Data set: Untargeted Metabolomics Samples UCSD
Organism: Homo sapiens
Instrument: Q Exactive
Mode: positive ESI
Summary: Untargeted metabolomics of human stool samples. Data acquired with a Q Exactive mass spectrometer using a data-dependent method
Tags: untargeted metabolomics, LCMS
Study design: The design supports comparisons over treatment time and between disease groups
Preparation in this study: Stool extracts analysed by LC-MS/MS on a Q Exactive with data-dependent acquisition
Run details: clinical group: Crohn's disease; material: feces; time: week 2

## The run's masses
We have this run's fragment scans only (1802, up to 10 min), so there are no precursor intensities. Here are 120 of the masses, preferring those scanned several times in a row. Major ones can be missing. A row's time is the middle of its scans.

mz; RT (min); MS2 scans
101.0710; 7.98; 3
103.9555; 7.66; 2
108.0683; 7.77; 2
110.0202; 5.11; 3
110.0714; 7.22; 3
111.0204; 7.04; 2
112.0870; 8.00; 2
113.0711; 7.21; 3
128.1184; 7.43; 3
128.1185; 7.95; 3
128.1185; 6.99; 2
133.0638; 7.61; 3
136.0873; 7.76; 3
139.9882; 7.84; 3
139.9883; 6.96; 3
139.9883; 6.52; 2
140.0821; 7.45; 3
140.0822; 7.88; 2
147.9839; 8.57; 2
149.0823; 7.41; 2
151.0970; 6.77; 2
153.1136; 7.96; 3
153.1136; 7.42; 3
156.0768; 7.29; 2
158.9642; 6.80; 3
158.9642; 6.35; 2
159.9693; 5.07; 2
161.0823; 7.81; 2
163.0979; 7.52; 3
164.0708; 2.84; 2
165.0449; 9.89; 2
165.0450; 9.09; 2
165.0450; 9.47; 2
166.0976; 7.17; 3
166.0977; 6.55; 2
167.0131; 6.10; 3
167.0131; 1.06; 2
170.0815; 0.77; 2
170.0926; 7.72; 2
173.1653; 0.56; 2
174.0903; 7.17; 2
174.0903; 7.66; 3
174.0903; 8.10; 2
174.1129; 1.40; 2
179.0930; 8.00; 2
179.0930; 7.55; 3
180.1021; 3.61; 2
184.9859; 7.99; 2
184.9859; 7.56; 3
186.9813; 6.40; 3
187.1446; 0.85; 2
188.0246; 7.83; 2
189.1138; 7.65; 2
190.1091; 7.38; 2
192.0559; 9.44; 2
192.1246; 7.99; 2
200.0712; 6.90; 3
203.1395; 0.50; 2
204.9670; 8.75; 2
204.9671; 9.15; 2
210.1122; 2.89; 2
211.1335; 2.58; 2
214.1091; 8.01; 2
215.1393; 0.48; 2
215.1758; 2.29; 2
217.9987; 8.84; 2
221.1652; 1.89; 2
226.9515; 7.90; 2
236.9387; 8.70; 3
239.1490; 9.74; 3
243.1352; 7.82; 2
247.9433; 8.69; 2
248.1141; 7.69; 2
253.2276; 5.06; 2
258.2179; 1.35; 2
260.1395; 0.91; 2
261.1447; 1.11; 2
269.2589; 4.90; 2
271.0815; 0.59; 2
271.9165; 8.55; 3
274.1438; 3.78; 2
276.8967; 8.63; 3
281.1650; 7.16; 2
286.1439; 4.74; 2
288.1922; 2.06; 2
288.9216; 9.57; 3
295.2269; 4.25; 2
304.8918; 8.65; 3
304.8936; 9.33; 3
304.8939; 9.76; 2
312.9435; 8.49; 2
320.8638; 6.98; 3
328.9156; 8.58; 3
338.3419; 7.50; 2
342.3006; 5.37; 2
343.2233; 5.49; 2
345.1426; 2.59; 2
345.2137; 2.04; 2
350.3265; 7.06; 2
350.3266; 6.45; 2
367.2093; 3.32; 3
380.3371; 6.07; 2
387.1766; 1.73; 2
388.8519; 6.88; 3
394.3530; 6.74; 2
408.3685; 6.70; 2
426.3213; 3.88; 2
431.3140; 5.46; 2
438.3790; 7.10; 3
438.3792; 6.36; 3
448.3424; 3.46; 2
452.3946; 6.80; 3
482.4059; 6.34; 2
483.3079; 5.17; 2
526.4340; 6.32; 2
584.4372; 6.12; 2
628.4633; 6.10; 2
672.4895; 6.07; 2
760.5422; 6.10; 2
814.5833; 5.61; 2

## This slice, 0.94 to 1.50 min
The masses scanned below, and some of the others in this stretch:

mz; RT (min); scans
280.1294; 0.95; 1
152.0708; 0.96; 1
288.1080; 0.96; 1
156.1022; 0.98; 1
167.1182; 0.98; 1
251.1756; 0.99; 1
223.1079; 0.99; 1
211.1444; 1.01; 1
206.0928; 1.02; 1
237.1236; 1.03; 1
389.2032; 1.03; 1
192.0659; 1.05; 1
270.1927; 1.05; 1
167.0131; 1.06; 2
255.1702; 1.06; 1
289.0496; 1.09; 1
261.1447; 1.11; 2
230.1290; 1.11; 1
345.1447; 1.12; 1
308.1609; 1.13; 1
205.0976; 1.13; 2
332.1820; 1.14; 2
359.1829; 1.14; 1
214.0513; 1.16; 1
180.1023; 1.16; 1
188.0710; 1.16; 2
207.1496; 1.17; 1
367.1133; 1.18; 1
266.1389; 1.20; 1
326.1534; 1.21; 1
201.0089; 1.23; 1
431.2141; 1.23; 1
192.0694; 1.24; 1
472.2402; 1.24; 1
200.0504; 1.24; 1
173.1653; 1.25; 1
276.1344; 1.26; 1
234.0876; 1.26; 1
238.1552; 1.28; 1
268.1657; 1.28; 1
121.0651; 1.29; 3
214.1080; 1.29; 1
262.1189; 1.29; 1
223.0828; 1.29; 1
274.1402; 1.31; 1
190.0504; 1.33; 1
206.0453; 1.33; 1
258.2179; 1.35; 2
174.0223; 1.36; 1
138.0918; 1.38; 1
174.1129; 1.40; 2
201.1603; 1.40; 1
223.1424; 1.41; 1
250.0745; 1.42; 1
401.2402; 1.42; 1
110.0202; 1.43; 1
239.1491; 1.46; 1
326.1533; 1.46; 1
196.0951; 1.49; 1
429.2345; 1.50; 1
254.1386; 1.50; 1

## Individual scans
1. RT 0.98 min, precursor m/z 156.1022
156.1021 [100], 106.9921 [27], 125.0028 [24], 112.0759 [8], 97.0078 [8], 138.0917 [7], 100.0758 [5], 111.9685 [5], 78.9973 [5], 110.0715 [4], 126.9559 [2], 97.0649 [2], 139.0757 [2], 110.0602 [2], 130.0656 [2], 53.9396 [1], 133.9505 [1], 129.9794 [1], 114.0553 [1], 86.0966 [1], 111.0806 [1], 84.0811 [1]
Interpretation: Ion formula C8H14NO2+; adduct and structure open. This ion alone may not settle the call.

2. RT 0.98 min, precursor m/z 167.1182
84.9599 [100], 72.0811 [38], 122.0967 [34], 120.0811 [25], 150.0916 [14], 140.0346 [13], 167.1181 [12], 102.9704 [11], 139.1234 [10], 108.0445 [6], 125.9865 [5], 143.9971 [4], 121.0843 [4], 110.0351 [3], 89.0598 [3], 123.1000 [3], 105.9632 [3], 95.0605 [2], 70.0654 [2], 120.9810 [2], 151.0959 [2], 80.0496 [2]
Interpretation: Best ion formula, uncertain: C9H15N2O+.

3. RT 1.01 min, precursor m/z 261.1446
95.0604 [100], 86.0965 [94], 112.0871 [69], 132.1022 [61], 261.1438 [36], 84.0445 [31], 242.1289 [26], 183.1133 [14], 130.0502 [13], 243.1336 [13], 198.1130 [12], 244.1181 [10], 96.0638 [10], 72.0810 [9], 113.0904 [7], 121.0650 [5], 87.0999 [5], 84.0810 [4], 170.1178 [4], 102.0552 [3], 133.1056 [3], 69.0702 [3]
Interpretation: C11H21N2O5+; most likely C11H20N2O5 as [M+H]+. No structure assigned. Class: Carboxylic acids and derivatives.
Possible structures for C11H20N2O5 [M+H]+ (probability):
  Glu-Leu, CC(C)CC(NC(=O)C(N)CCC(=O)O)C(=O)O, p=11%
  other, p=89%
Fragment ions:
  m/z 72.0810 C4H10N+
  m/z 84.0445 C4H6NO+
  m/z 84.0810 C5H10N+
  m/z 86.0965 C5H12N+
  m/z 95.0604 C5H7N2+
  m/z 121.0650 C8H9O+
  m/z 130.0502 C5H8NO3+
  m/z 132.1022 C6H14NO2+
  m/z 170.1178 C9H16NO2+
  m/z 183.1133 C9H15N2O2+
  m/z 198.1130 C10H16NO3+
  m/z 244.1181 C11H18NO5+
  m/z 261.1438 C11H21N2O5+ (precursor)

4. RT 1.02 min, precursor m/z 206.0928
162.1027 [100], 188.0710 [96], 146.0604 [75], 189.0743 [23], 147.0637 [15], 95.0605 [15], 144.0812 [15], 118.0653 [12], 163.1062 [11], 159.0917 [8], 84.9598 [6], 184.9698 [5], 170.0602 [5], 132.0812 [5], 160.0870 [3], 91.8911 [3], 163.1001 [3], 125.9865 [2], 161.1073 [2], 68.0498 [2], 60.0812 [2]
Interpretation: Best ion formula, uncertain: C10H12N3O2+.
Fragment ions:
  m/z 95.0605 C5H7N2+
  m/z 118.0653 C8H8N+
  m/z 132.0812 C9H10N+
  m/z 146.0604 C9H8NO+
  m/z 162.1027 C9H12N3+

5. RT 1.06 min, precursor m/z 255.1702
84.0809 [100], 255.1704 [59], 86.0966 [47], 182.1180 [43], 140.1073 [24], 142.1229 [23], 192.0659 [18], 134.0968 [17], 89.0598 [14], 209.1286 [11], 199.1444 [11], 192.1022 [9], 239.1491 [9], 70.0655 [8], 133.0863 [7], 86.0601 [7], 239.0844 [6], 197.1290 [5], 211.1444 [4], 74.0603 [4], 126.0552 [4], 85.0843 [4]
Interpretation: Best ion formula, uncertain: C13H23N2O3+. This ion alone may not settle the call.
Fragment ions:
  m/z 70.0655 C4H8N+
  m/z 74.0603 C3H8NO+
  m/z 84.0809 C5H10N+
  m/z 86.0601 C4H8NO+
  m/z 86.0966 C5H12N+
  m/z 134.0968 C9H12N+
  m/z 140.1073 C8H14NO+
  m/z 142.1229 C8H16NO+
  m/z 182.1180 C10H16NO2+
  m/z 192.1022 C11H14NO2+
  m/z 197.1290 C10H17N2O2+
  m/z 199.1444 C10H19N2O2+
  m/z 209.1286 C11H17N2O2+
  m/z 211.1444 C11H19N2O2+
  m/z 255.1704 C13H23N2O3+ (precursor)

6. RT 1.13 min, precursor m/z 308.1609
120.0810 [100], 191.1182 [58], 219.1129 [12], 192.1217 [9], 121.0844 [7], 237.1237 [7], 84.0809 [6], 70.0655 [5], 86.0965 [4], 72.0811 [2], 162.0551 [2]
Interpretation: C15H22N3O4+; most likely C15H21N3O4 as [M+H]+. No structure assigned. Class: Polypeptides.
Possible structures for C15H21N3O4 [M+H]+ (probability):
  Phe-Ala-Ala, CC(NC(=O)C(C)NC(=O)C(N)Cc1ccccc1)C(=O)O, p=45%
  H-Ala-Phe-Ala-OH, CC(N)C(=O)NC(Cc1ccccc1)C(=O)NC(C)C(=O)O, p=4%
  other, p=51%
Fragment ions:
  m/z 70.0655 C4H8N+
  m/z 84.0809 C5H10N+
  m/z 86.0965 C5H12N+
  m/z 120.0810 C8H10N+
  m/z 191.1182 C11H15N2O+
  m/z 219.1129 C12H15N2O2+
  m/z 237.1237 C12H17N2O3+

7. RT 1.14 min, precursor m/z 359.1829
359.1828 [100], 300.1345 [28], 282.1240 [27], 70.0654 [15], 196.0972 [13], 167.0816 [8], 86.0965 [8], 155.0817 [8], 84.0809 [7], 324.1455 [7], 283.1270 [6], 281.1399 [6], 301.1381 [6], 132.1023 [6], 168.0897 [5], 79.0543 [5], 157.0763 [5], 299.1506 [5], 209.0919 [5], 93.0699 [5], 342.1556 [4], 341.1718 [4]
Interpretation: C17H23N6O3+; most likely C17H22N6O3 as [M+H]+. No structure assigned.
Possible structures for C17H22N6O3 [M+H]+ (probability):
  NC(N)=NCCCC1NC(=O)C2CC3(O)c4ccccc4NC3N2C1=O, p=49%
  other, p=51%
Fragment ions:
  m/z 70.0654 C4H8N+
  m/z 79.0543 C6H7+
  m/z 84.0809 C5H10N+
  m/z 86.0965 C5H12N+
  m/z 93.0699 C7H9+
  m/z 132.1023 C6H14NO2+
  m/z 155.0817 C7H11N2O2+
  m/z 157.0763 C10H9N2+
  m/z 167.0816 C8H11N2O2+
  m/z 168.0897 C8H12N2O2+•
  m/z 196.0972 C10H14NO3+
  m/z 209.0919 C10H13N2O3+
  m/z 281.1399 C16H17N4O+
  m/z 282.1240 C16H16N3O2+
  m/z 299.1506 C16H19N4O2+
  m/z 300.1345 C16H18N3O3+
  m/z 324.1455 C17H18N5O2+
  m/z 341.1718 C17H21N6O2+
  m/z 342.1556 C17H20N5O3+
  m/z 359.1828 C17H23N6O3+ (precursor)

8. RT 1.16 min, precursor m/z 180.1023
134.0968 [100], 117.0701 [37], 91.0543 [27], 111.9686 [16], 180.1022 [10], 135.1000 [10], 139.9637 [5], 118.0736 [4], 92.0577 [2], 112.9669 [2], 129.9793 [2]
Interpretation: Ion formula C10H14NO2+; adduct and structure open. Class: Carboxylic acids and derivatives. May be an in-source fragment.
Fragment ions:
  m/z 91.0543 C7H7+
  m/z 117.0701 C9H9+
  m/z 134.0968 C9H12N+
  m/z 180.1022 C10H14NO2+ (precursor)

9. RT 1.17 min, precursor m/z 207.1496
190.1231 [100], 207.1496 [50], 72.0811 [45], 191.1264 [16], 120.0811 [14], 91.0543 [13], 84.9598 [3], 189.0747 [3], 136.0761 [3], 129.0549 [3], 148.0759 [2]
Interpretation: C12H19N2O+; most likely C12H18N2O as [M+H]+. No structure assigned. Class: Benzene and substituted derivatives.
Possible structures for C12H18N2O [M+H]+ (probability):
  N-(4-aminobutyl)-2-phenylacetamide, NCCCCNC(=O)Cc1ccccc1 (in silico), p=22%
  other, p=78%
Fragment ions:
  m/z 72.0811 C4H10N+
  m/z 91.0543 C7H7+
  m/z 120.0811 C8H10N+
  m/z 190.1231 C12H16NO+
  m/z 207.1496 C12H19N2O+ (precursor)

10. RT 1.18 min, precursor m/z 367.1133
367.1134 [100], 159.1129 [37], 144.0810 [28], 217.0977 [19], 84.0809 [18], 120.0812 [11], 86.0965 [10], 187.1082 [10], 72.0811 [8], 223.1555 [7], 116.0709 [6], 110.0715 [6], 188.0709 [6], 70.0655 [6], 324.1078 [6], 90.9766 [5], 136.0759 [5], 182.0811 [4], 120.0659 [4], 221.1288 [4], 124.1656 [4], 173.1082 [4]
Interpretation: Losses from the precursor: HNCO to 324.1078. Fragments with one fitting formula: 173.1082 C11H13N2+, 159.1129 C7H15N2O2+, 144.0810 C10H10N+, 136.0759 C8H10NO+, 120.0812 C8H10N+, 120.0659 C4H10NO3+, 116.0709 C5H10NO2+, 110.0715 C5H8N3+, 86.0965 C5H12N+, 84.0809 C5H10N+, 72.0811 C4H10N+, 70.0655 C4H8N+. Commonly read as 120.0812 (phenylalanine immonium), 110.0715 (histidine immonium), 86.0965 (leucine or isoleucine immonium), though other structures fit. Ranked ion formulas (unconfirmed): C16H19N2O8+, score 0.40.

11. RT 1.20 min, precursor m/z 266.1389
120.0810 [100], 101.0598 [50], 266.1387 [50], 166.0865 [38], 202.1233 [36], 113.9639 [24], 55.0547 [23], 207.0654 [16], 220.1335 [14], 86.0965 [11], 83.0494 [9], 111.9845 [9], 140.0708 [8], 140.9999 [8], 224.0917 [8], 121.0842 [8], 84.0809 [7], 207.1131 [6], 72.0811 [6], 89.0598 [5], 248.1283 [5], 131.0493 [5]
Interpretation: Ion formula C14H20NO4+; adduct and structure open. Class: Carboxylic acids and derivatives.
Fragment ions:
  m/z 55.0547 C4H7+
  m/z 72.0811 C4H10N+
  m/z 83.0494 C5H7O+
  m/z 84.0809 C5H10N+
  m/z 86.0965 C5H12N+
  m/z 101.0598 C5H9O2+
  m/z 120.0810 C8H10N+
  m/z 131.0493 C9H7O+
  m/z 140.0708 C7H10NO2+
  m/z 166.0865 C9H12NO2+
  m/z 202.1233 C13H16NO+
  m/z 207.0654 C11H11O4+
  m/z 220.1335 C13H18NO2+
  m/z 224.0917 C11H14NO4+
  m/z 248.1283 C14H18NO3+
  m/z 266.1387 C14H20NO4+ (precursor)

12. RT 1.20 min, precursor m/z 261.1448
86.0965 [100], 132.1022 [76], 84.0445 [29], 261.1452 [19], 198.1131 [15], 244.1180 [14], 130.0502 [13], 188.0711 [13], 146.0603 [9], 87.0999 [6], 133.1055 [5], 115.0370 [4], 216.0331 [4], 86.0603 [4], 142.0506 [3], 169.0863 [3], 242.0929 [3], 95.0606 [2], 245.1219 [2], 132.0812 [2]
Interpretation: [M+H]+ of gamma-Glutamylleucine (C11H20N2O5); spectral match. C(C(C)C)C(NC(=O)CCC(N)C(=O)O)C(=O)O No standard was run, so an isomer is possible. Compound class: Carboxylic acids and derivatives.
Fragment ions:
  m/z 84.0445 C4H6NO+
  m/z 86.0603 C4H8NO+
  m/z 86.0965 C5H12N+
  m/z 130.0502 C5H8NO3+
  m/z 132.1022 C6H14NO2+
  m/z 142.0506 C6H8NO3+
  m/z 169.0863 C9H13O3+
  m/z 198.1131 C10H16NO3+
  m/z 244.1180 C11H18NO5+
  m/z 261.1452 C11H21N2O5+ (precursor)

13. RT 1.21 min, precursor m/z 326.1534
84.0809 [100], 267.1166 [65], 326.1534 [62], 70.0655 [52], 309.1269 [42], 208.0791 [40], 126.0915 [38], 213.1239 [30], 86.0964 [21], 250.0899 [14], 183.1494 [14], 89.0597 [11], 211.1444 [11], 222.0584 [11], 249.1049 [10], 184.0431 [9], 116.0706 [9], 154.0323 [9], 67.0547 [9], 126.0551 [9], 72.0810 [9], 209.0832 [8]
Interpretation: C15H24N3O3S+; most likely C15H23N3O3S as [M+H]+. No structure assigned.
Fragment ions:
  m/z 67.0547 C5H7+
  m/z 70.0655 C4H8N+
  m/z 72.0810 C4H10N+
  m/z 84.0809 C5H10N+
  m/z 86.0964 C5H12N+
  m/z 116.0706 C5H10NO2+
  m/z 126.0551 C6H8NO2+
  m/z 126.0915 C7H12NO+
  m/z 154.0323 C7H8NOS+
  m/z 183.1494 C10H19N2O+
  m/z 184.0431 C8H10NO2S+
  m/z 208.0791 C11H14NOS+
  m/z 211.1444 C11H19N2O2+
  m/z 213.1239 C10H17N2O3+
  m/z 222.0584 C11H12NO2S+
  m/z 250.0899 C13H16NO2S+
  m/z 267.1166 C13H19N2O2S+
  m/z 309.1269 C15H21N2O3S+
  m/z 326.1534 C15H24N3O3S+ (precursor)

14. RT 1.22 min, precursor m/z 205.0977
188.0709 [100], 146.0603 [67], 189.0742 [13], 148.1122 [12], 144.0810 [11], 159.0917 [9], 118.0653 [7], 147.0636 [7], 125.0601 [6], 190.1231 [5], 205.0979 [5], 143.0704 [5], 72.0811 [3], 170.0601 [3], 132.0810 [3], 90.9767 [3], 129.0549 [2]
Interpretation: Putatively Tryptophan (C11H12N2O2, [M+H]+): NC(Cc1c[nH]c2ccccc12)C(=O)O Ambiguous: O=C(O)CNCc1c[nH]c2ccccc12 fits too. Compound class: Organoheterocyclic compounds / Indoles and derivatives.
Fragment ions:
  m/z 118.0653 C8H8N+
  m/z 132.0810 C9H10N+
  m/z 144.0810 C10H10N+
  m/z 146.0603 C9H8NO+
  m/z 159.0917 C10H11N2+
  m/z 170.0601 C11H8NO+
  m/z 188.0709 C11H10NO2+
  m/z 205.0979 C11H13N2O2+ (precursor)

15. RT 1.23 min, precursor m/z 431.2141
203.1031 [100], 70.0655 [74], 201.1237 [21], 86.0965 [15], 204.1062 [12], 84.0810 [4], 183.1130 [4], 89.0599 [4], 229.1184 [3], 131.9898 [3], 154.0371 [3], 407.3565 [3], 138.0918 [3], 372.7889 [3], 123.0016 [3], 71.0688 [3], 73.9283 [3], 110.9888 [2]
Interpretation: C18H31N4O8+; most likely C18H30N4O8 as [M+H]+. No structure assigned. Class: Polypeptides.
Possible structures for C18H30N4O8 [M+H]+ (probability):
  CCC(C)C(NC(=O)C(N)CC(=O)O)C(=O)N1CCCC1C(=O)NC(CO)C(=O)O (in silico), p=11%
  CC(C)CC(NC(=O)C(N)CC(=O)O)C(=O)N1CCCC1C(=O)NC(CO)C(=O)O (in silico), p=6%
  other, p=83%
Fragment ions:
  m/z 70.0655 C4H8N+
  m/z 84.0810 C5H10N+
  m/z 86.0965 C5H12N+
  m/z 201.1237 C9H17N2O3+
  m/z 203.1031 C8H15N2O4+

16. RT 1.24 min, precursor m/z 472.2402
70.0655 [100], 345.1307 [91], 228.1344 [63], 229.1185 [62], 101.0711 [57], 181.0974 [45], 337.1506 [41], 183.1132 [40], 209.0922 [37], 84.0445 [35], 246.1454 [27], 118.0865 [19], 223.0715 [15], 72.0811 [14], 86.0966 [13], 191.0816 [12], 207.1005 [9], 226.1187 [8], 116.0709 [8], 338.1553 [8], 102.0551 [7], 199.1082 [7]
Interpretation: C20H34N5O8+; most likely C20H33N5O8 as [M+H]+. No structure assigned.
Possible structures for C20H33N5O8 [M+H]+ (probability):
  CC(C)C(NC(=O)C(CCC(N)=O)NC(=O)C1CCCN1C(=O)C(N)CCC(=O)O)C(=O)O (in silico), p=17%
  other, p=83%
Fragment ions:
  m/z 70.0655 C4H8N+
  m/z 72.0811 C4H10N+
  m/z 84.0445 C4H6NO+
  m/z 86.0966 C5H12N+
  m/z 101.0711 C4H9N2O+
  m/z 102.0551 C4H8NO2+
  m/z 116.0709 C5H10NO2+
  m/z 118.0865 C5H12NO2+
  m/z 181.0974 C9H13N2O2+
  m/z 183.1132 C9H15N2O2+
  m/z 191.0816 C10H11N2O2+
  m/z 199.1082 C9H15N2O3+
  m/z 209.0922 C10H13N2O3+
  m/z 223.0715 C10H11N2O4+
  m/z 226.1187 C10H16N3O3+
  m/z 228.1344 C10H18N3O3+
  m/z 229.1185 C10H17N2O4+
  m/z 246.1454 C10H20N3O4+
  m/z 337.1506 C15H21N4O5+
  m/z 345.1307 C14H21N2O8+

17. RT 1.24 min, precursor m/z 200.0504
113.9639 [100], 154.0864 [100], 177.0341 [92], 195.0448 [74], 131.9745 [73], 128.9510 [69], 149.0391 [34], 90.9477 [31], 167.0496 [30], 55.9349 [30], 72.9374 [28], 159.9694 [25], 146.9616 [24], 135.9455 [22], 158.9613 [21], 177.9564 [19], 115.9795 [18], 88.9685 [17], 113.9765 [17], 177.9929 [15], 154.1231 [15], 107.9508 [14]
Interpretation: Unassigned.

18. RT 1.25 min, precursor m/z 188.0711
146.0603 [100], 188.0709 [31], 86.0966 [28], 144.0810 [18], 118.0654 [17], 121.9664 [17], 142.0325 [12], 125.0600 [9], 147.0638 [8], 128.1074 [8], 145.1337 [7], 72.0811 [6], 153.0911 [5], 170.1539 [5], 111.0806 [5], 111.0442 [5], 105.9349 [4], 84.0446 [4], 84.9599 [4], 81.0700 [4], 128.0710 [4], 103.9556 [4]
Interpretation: Appears at about the same time as scan 14, and the two masses fit one molecule, C11H12N2O2, as [M+H]+ there and [M+H-NH3]+ here. So this ion is probably C11H10NO2+.
Fragment ions:
  m/z 111.0442 C6H7O2+
  m/z 118.0654 C8H8N+
  m/z 144.0810 C10H10N+
  m/z 146.0603 C9H8NO+
  m/z 188.0709 C11H10NO2+ (precursor)

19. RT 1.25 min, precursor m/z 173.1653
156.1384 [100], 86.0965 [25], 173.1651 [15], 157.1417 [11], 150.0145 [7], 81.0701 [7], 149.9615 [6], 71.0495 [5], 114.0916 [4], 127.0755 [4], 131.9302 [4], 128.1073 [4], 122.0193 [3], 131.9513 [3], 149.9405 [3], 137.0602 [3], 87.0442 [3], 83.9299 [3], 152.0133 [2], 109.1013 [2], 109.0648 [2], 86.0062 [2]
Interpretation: Losses from the precursor: NH3 to 156.1384. Ranked ion formulas (unconfirmed): C9H21N2O+, score 0.91. If right, neutral C9H20N2O, [M+H]+. Assuming C9H21N2O+: assigned product ions: 156.1384 C9H18NO+, 114.0916 C6H12NO+, 86.0965 C5H12N+, 81.0701 C6H9+, 71.0495 C4H7O+. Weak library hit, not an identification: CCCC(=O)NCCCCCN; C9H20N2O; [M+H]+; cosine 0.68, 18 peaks.

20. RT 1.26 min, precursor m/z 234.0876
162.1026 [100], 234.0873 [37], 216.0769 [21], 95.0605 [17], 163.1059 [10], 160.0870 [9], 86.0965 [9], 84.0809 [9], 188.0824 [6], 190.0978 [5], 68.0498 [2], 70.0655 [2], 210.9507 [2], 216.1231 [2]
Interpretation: Ion formula C11H12N3O3+; adduct and structure open.
Possible structures for C11H11N3O3 [M+H]+ (probability):
  O=Cc1cccn1C(Cc1cnc[nH]1)C(=O)O (in silico), p=16%
  other, p=84%
Fragment ions:
  m/z 95.0605 C5H7N2+
  m/z 160.0870 C9H10N3+
  m/z 162.1026 C9H12N3+
  m/z 188.0824 C10H10N3O+
  m/z 190.0978 C10H12N3O+
  m/z 216.0769 C11H10N3O2+
  m/z 234.0873 C11H12N3O3+ (precursor)

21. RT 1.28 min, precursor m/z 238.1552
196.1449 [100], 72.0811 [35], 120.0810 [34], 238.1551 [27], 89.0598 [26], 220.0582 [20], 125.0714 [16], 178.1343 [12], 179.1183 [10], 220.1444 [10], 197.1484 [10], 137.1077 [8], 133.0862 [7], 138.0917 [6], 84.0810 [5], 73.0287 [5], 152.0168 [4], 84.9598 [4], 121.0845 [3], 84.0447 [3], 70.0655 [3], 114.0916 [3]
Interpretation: C12H20N3O2+; most likely C12H19N3O2 as [M+H]+. No structure assigned.
Fragment ions:
  m/z 72.0811 C4H10N+
  m/z 73.0287 C3H5O2+
  m/z 84.0810 C5H10N+
  m/z 120.0810 C8H10N+
  m/z 125.0714 C6H9N2O+
  m/z 137.1077 C8H13N2+
  m/z 138.0917 C8H12NO+
  m/z 178.1343 C10H16N3+
  m/z 179.1183 C10H15N2O+
  m/z 196.1449 C10H18N3O+
  m/z 220.1444 C12H18N3O+
  m/z 238.1551 C12H20N3O2+ (precursor)

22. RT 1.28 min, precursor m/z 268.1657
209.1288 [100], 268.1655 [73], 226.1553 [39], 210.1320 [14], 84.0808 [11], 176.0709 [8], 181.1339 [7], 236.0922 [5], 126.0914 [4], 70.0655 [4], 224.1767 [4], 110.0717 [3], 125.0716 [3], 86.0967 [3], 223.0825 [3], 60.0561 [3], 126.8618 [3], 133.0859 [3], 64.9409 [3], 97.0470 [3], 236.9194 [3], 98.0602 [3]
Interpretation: C13H22N3O3+; most likely C13H21N3O3 as [M+H]+. No structure assigned.
Possible structures for C13H21N3O3 [M+H]+ (probability):
  CC(=O)NCCCCC1NC(=O)C2CCCN2C1=O (in silico), p=21%
  other, p=79%
Fragment ions:
  m/z 70.0655 C4H8N+
  m/z 84.0808 C5H10N+
  m/z 126.0914 C7H12NO+
  m/z 176.0709 C10H10NO2+
  m/z 181.1339 C10H17N2O+
  m/z 209.1288 C11H17N2O2+
  m/z 224.1767 C12H22N3O+
  m/z 226.1553 C11H20N3O2+
  m/z 268.1655 C13H22N3O3+ (precursor)

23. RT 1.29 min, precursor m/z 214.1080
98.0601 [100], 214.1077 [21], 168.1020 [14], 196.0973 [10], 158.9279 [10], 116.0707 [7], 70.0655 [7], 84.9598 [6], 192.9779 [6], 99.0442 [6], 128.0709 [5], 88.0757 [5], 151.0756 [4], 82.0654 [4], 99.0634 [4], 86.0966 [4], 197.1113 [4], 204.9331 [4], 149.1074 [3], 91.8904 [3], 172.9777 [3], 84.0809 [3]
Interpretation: C10H16NO4+; most likely C10H15NO4 as [M+H]+. No structure assigned. Class: Carboxylic acids and derivatives.
Fragment ions:
  m/z 70.0655 C4H8N+
  m/z 82.0654 C5H8N+
  m/z 86.0966 C5H12N+
  m/z 88.0757 C4H10NO+
  m/z 98.0601 C5H8NO+
  m/z 99.0442 C5H7O2+
  m/z 116.0707 C5H10NO2+
  m/z 128.0709 C6H10NO2+
  m/z 151.0756 C9H11O2+
  m/z 168.1020 C9H14NO2+
  m/z 196.0973 C10H14NO3+
  m/z 214.1077 C10H16NO4+ (precursor)

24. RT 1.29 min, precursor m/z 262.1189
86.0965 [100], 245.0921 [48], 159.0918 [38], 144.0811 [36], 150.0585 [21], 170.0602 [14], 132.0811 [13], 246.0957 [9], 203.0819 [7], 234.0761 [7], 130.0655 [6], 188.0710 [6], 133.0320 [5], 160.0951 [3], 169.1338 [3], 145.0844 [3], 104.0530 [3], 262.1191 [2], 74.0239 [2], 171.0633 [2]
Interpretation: [M+H]+ of C13H15N3O3; probably Trp-gly, NC(Cc1c[nH]c2ccccc12)C(=O)NCC(=O)O or a near isomer. Class: Carboxylic acids and derivatives.
Fragment ions:
  m/z 86.0965 C5H12N+
  m/z 130.0655 C9H8N+
  m/z 132.0811 C9H10N+
  m/z 144.0811 C10H10N+
  m/z 159.0918 C10H11N2+
  m/z 170.0602 C11H8NO+
  m/z 188.0710 C11H10NO2+
  m/z 203.0819 C11H11N2O2+
  m/z 245.0921 C13H13N2O3+
  m/z 262.1191 C13H16N3O3+ (precursor)

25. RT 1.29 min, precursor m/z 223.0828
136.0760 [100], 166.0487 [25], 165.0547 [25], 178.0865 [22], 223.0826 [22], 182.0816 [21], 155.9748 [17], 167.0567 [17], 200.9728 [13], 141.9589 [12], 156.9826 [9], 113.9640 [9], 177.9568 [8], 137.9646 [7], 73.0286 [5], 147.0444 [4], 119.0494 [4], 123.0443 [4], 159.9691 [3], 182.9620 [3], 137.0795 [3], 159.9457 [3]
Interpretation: Best ion formula, uncertain: C9H11N4O3+.
Possible structures for C9H10N4O3 [M+H]+ (probability):
  CCC(=O)C1=Nc2c(O)nc(O)nc2NC1 (in silico), p=15%
  3-methyl-7-(2-oxopropyl)purine-2,6-dione, CC(=O)Cn1cnc2c1c(=O)[nH]c(=O)n2C, p=7%
  other, p=78%
Fragment ions:
  m/z 73.0286 C3H5O2+
  m/z 136.0760 C8H10NO+
  m/z 166.0487 C6H6N4O2+•
  m/z 167.0567 C6H7N4O2+
  m/z 223.0826 C9H11N4O3+ (precursor)

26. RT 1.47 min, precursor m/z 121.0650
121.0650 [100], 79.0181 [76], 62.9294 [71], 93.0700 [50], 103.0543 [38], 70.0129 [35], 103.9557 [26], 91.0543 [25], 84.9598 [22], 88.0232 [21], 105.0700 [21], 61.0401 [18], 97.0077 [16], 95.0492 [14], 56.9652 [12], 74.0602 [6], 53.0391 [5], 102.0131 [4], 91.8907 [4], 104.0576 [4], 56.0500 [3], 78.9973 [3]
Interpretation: Ion formula C8H9O+; adduct and structure open.

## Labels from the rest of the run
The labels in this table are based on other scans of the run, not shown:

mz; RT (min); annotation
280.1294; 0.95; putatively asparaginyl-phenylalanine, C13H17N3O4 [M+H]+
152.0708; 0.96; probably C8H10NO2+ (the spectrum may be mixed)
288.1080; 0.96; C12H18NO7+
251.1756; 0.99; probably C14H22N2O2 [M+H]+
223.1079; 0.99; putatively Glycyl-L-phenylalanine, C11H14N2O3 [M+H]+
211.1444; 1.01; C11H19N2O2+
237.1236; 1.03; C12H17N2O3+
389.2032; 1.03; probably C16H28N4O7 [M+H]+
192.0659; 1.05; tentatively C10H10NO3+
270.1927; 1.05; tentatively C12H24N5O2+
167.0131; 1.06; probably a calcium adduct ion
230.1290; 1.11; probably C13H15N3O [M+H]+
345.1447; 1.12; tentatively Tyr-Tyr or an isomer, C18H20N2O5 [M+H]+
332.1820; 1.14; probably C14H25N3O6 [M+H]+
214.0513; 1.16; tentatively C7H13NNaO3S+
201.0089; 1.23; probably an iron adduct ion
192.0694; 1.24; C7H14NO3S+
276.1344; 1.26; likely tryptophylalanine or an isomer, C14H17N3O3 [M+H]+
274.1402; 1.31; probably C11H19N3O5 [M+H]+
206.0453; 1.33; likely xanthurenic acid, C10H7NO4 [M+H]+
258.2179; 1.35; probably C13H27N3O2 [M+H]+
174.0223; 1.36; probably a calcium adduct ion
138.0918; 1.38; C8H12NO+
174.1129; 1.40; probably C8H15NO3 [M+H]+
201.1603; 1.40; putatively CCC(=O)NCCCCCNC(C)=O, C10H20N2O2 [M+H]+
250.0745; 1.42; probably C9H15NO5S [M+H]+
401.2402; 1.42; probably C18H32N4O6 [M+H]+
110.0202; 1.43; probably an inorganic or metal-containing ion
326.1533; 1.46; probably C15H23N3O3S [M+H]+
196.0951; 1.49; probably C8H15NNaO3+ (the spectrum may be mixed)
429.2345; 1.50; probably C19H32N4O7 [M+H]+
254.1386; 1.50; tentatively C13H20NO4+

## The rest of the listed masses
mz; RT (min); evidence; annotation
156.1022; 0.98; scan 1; probably C8H14NO2+
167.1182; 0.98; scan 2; tentatively C9H15N2O+
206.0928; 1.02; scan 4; tentatively C10H12N3O2+
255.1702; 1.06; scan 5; tentatively C13H23N2O3+
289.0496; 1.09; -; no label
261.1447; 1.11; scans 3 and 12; putatively gamma-Glutamylleucine or an isomer, C11H20N2O5 [M+H]+
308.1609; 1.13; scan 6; probably C15H21N3O4 [M+H]+
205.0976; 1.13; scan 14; putatively Tryptophan or an isomer, C11H12N2O2 [M+H]+
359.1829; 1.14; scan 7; probably C17H22N6O3 [M+H]+
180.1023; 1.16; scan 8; C10H14NO2+
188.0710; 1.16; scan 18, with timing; probably [M+H-NH3]+ of the molecule that gives 205.0976 (putatively Tryptophan or an isomer)
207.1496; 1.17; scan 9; probably C12H18N2O [M+H]+
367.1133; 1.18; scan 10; no label
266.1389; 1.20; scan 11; C14H20NO4+
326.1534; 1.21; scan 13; probably C15H23N3O3S [M+H]+
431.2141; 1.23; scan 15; probably C18H30N4O8 [M+H]+
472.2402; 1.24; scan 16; probably C20H33N5O8 [M+H]+
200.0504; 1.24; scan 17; no label
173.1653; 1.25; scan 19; no label
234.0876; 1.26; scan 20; C11H12N3O3+
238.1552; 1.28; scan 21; probably C12H19N3O2 [M+H]+
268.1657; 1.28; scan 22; probably C13H21N3O3 [M+H]+
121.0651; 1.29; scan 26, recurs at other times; probably C8H9O+ (perhaps background, or a peak's tail)
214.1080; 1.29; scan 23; probably C10H15NO4 [M+H]+
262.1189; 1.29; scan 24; likely Trp-gly or an isomer, C13H15N3O3 [M+H]+
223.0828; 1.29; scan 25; tentatively C9H11N4O3+
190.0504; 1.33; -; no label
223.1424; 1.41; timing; probably [M+Na]+ of the molecule that gives 201.1603 (putatively CCC(=O)NCCCCCNC(C)=O)
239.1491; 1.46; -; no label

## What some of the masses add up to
- At 1.13 min, 2 masses probably come from one molecule, putatively Tryptophan or an isomer (C11H12N2O2): 205.0976 [M+H]+ and 188.0710 [M+H-NH3]+.
- At 1.40 min, 2 masses probably come from one molecule, putatively CCC(=O)NCCCCCNC(C)=O (C10H20N2O2): 201.1603 [M+H]+ and 223.1424 [M+Na]+.